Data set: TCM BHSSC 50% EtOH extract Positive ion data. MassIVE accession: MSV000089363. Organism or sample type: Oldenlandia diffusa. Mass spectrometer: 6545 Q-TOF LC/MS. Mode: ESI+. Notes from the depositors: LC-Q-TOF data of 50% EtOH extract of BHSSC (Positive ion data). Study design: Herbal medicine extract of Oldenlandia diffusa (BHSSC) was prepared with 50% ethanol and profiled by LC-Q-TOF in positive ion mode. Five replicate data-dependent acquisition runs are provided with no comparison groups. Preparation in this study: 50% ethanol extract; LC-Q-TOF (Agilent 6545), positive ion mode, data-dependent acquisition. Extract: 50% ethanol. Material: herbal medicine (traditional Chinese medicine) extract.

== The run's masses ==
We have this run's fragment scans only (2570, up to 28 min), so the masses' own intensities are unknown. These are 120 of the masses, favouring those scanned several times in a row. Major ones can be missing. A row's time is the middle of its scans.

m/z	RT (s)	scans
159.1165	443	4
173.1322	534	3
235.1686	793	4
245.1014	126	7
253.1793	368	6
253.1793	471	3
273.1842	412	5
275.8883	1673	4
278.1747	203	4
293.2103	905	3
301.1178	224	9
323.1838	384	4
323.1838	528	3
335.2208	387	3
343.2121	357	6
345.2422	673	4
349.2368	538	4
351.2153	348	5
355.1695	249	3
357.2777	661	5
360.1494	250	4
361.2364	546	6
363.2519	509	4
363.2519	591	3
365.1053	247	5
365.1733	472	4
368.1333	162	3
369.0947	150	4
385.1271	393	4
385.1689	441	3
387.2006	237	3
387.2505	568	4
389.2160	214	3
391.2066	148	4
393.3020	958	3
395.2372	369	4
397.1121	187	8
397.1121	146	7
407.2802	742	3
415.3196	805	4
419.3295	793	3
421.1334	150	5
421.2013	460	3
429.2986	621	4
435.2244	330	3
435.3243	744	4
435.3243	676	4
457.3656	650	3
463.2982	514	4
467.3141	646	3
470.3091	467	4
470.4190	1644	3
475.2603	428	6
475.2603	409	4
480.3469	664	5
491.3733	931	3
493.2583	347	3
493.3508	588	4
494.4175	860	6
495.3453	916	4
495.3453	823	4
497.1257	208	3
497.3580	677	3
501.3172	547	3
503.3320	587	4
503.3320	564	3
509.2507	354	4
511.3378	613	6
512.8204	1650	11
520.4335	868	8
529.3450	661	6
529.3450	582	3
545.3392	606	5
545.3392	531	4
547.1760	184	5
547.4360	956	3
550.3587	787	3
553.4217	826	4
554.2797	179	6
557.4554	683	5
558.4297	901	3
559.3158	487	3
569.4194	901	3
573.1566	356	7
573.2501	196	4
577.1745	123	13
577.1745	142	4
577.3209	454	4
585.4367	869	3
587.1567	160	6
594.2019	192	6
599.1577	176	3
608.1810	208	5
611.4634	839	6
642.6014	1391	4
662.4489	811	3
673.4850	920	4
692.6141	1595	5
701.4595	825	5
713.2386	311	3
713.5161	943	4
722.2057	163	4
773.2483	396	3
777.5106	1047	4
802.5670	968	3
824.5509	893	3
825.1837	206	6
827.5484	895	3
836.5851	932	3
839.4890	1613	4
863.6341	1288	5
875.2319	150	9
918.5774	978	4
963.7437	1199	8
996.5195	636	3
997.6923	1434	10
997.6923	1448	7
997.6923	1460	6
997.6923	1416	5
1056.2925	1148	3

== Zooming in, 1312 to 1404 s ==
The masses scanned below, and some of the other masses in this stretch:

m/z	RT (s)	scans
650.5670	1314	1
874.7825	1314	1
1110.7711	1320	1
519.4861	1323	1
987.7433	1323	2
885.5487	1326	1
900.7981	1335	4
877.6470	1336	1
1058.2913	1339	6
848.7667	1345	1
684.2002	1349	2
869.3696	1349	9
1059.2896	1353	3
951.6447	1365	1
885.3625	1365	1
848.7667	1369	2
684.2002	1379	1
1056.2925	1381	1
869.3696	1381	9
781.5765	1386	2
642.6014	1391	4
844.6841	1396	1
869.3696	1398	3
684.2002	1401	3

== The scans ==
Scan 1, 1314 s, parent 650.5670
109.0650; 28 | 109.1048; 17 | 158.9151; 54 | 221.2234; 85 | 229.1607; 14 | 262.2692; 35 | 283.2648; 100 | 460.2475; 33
Best ion formula, uncertain: C38H77NNaO5+. This ion alone may not settle the call.

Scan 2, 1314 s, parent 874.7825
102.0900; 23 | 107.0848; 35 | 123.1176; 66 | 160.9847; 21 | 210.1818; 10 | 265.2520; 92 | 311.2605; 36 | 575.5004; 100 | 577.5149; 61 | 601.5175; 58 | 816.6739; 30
Composition C55H104NO6+; not identified further. Confidence 0.98. Class: Glycerolipids.
Annotated peaks:
  107.0848 C8H11+
  123.1176 C9H15+
  265.2520 C18H33O+
  575.5004 C37H67O4+
  577.5149 C37H69O4+
  601.5175 C39H69O4+

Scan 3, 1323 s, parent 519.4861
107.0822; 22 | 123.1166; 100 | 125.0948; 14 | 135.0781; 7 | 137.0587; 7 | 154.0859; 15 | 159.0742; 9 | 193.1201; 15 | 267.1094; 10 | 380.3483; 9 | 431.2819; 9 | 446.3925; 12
Candidate ion formulas, none certain: C33H63N2O2+, score 0.66. Assuming C33H63N2O2+: peaks explained: 380.3483 C24H46NO2+, 193.1201 C12H17O2+, 154.0859 C8H12NO2+, 137.0587 C8H9O2+, 125.0948 C8H13O+, 123.1166 C9H15+, 107.0822 C3H11N2O2+.

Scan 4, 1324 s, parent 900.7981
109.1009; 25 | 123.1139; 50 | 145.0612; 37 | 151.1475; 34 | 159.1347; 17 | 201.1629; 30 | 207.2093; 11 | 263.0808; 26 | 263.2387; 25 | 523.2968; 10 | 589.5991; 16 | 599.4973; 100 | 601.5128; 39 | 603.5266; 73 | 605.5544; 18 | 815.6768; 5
Lipid: TG 54:4 (C57H102O6, [M+NH4]+).
Annotated peaks:
  109.1009 C8H13+
  151.1475 C11H19+
  201.1629 C15H21+
  207.2093 C15H27+
  599.4973 C39H67O4+
  601.5128 C39H69O4+

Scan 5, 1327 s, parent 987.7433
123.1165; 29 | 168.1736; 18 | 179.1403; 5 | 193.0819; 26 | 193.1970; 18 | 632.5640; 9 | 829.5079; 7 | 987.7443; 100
Small ions: 168.1736 C11H22N+, 123.1165 C9H15+.

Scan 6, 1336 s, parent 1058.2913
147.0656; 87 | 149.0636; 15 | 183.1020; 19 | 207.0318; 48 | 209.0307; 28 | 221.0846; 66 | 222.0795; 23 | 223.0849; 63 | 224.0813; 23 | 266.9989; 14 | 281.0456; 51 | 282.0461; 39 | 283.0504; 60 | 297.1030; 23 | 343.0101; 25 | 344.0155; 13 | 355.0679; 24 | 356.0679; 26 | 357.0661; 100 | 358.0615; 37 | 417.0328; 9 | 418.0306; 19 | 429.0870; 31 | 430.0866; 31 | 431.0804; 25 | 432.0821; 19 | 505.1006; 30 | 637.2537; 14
Reads as siloxane background ion. Confidence 0.95.

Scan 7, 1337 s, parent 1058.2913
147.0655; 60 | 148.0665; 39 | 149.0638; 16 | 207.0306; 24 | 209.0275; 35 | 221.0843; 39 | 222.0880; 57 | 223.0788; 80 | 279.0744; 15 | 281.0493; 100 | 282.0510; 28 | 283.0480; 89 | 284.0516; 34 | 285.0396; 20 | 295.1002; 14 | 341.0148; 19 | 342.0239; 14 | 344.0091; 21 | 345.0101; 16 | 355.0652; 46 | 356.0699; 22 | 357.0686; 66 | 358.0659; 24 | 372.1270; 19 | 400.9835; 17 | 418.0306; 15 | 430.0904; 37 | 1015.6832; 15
Reads as siloxane background ion. Confidence 0.95.

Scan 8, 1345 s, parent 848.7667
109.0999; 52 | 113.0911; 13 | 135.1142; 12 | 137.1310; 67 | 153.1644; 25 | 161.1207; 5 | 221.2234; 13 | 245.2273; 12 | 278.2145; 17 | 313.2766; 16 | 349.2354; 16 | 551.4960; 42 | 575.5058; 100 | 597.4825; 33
Level 3: TG 50:2 | C53H98O6 | [M+NH4]+.
Annotated peaks:
  109.0999 C8H13+
  137.1310 C10H17+
  153.1644 C11H21+
  245.2273 C18H29+
  349.2354 C21H33O4+
  575.5058 C37H67O4+

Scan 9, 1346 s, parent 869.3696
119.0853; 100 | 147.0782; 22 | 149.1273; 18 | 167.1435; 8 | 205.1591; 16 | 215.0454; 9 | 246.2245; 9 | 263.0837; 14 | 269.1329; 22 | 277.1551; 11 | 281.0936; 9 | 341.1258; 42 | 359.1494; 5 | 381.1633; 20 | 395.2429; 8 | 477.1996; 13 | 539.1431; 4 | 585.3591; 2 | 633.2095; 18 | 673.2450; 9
Small ions: 167.1435 C11H19O+, 149.1273 C6H17N2O2+, 119.0853 C9H11+.

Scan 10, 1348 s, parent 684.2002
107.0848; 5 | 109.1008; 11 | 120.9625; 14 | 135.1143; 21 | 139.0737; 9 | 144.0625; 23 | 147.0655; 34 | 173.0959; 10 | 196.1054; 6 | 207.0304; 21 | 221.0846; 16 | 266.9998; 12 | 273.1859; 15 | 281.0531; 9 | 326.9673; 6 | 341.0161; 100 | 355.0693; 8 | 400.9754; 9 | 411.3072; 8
Reads as siloxane background ion. This scan alone may not settle the call. Confidence 0.93.

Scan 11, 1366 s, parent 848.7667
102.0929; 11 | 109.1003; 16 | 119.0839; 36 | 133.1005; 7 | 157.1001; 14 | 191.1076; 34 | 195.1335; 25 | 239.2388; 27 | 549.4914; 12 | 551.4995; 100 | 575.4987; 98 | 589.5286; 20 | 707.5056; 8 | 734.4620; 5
Composition C53H102NO6+; not identified further. Confidence 1.00. Class: Glycerolipids.
Annotated peaks:
  109.1003 C8H13+
  119.0839 C9H11+
  133.1005 C10H13+
  157.1001 C12H13+
  191.1076 C12H15O2+
  551.4995 C35H67O4+
  575.4987 C37H67O4+

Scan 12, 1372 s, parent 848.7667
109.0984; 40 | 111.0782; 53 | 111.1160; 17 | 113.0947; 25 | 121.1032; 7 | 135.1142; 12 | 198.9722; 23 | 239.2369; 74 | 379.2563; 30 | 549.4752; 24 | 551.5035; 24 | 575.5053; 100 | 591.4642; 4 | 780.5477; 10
Composition C53H102NO6+; not identified further. Confidence 1.00. Class: Glycerolipids.
Annotated peaks:
  111.1160 C8H15+
  113.0947 C7H13O+
  239.2369 C16H31O+
  551.5035 C35H67O4+
  575.5053 C37H67O4+

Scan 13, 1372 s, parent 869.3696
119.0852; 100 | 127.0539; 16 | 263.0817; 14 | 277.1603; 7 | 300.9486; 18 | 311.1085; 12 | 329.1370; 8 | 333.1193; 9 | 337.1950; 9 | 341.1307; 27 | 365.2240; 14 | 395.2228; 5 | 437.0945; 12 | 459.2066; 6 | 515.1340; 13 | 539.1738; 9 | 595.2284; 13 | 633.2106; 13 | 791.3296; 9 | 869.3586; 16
Small ions: 127.0539 C10H7+, 119.0852 C9H11+.

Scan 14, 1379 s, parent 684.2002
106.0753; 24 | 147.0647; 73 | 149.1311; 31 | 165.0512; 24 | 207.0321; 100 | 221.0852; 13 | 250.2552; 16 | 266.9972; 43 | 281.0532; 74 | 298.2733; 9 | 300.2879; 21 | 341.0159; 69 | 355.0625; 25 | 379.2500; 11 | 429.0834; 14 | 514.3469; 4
Reads as siloxane background ion. Confidence 0.95.

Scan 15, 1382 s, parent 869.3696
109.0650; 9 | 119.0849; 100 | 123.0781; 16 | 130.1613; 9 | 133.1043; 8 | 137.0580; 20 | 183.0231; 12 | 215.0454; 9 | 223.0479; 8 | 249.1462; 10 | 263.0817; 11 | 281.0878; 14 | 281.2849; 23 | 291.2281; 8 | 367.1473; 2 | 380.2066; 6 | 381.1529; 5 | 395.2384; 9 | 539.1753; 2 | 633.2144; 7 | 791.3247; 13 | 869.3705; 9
Precursor loses C6H6 to 791.3247. Small ions: 119.0849 C9H11+.

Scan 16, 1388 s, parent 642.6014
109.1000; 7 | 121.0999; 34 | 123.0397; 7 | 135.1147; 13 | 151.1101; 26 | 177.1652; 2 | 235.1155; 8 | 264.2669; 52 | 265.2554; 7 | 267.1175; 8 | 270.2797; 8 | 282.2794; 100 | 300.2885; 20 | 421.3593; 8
Best ion formula, uncertain: C39H80NO5+. Confidence 0.72.
Annotated peaks:
  109.1000 C8H13+
  121.0999 C9H13+
  151.1101 C10H15O+
  264.2669 C18H34N+
  270.2797 C17H36NO+
  282.2794 C18H36NO+
  300.2885 C18H38NO2+

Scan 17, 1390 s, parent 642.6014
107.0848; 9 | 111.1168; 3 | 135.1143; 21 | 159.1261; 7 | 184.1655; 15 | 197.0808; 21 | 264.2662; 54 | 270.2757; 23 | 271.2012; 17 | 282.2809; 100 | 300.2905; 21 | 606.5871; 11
Best ion formula, uncertain: C39H80NO5+.

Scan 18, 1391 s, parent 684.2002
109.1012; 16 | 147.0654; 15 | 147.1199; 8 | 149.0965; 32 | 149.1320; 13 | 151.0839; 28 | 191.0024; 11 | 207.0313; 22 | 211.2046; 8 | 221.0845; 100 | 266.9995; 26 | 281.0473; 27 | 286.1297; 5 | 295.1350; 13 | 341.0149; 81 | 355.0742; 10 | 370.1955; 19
Reads as siloxane background ion. This scan alone may not settle the call. Confidence 0.93.

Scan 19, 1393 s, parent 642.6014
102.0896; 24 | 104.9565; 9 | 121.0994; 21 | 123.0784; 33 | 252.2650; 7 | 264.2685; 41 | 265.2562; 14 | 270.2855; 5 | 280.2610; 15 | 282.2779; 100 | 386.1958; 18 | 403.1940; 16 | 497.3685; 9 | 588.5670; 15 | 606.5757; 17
Best ion formula, uncertain: C39H80NO5+. Confidence 0.70.
Annotated peaks:
  102.0896 C5H12NO+
  121.0994 C9H13+
  264.2685 C18H34N+
  280.2610 C18H34NO+
  282.2779 C18H36NO+
  588.5670 C39H74NO2+ loss of 3 H2O
  606.5757 C39H76NO3+ loss of 2 H2O

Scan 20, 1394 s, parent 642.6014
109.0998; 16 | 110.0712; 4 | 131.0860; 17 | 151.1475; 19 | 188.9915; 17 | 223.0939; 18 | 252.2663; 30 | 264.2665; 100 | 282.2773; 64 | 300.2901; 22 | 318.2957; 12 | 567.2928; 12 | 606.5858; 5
Best ion formula, uncertain: C39H80NO5+. Confidence 0.82. Class: Sphingolipids.
Annotated peaks:
  109.0998 C8H13+
  131.0860 C10H11+
  151.1475 C11H19+
  252.2663 C17H34N+
  264.2665 C18H34N+
  282.2773 C18H36NO+
  300.2901 C18H38NO2+

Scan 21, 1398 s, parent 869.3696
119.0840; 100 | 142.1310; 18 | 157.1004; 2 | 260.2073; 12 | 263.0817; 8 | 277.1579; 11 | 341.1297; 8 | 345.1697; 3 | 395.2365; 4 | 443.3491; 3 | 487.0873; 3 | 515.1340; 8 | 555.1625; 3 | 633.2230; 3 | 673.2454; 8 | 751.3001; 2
Best ion formula, uncertain: C53H59O7P2+. Confidence 0.53.
Annotated peaks:
  119.0840 C9H11+
  277.1579 C20H21O+

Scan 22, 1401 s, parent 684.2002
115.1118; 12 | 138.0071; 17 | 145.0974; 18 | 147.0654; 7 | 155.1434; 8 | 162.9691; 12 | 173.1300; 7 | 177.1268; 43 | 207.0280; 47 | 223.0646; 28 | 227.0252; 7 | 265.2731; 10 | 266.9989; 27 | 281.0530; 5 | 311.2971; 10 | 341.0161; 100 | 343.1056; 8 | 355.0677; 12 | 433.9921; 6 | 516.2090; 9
Reads as siloxane background ion. This scan alone may not settle the call. Confidence 0.93.

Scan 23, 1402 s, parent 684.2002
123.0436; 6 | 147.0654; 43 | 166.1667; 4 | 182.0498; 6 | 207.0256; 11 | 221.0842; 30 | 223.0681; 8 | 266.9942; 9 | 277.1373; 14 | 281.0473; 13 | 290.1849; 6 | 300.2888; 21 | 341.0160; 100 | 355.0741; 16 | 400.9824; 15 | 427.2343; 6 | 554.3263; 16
Reads as siloxane background ion. Confidence 0.95.

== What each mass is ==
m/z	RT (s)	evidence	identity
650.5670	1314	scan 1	tentatively C38H77NNaO5+
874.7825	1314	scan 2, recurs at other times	C55H104NO6+ (perhaps background, or a peak's tail)
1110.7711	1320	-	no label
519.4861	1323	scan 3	no label
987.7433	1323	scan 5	no label
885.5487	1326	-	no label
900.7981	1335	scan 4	TG 54:4, C57H102O6 [M+NH4]+
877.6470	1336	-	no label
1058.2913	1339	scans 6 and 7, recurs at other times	probably a siloxane background ion (perhaps background, or a peak's tail)
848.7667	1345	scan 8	TG 50:2, C53H98O6 [M+NH4]+
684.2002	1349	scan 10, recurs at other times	probably a siloxane background ion (perhaps background, or a peak's tail)
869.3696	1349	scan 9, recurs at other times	no label (perhaps background, or a peak's tail)
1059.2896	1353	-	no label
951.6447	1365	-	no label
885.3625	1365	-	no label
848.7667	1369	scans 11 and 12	C53H102NO6+
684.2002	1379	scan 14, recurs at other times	probably a siloxane background ion (perhaps background, or a peak's tail)
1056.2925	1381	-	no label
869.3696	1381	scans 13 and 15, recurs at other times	no label (perhaps background, or a peak's tail)
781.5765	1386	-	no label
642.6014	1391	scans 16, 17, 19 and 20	tentatively C39H80NO5+
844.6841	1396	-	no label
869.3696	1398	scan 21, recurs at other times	tentatively C53H59O7P2+ (perhaps background, or a peak's tail)
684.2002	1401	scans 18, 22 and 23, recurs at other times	probably a siloxane background ion (perhaps background, or a peak's tail)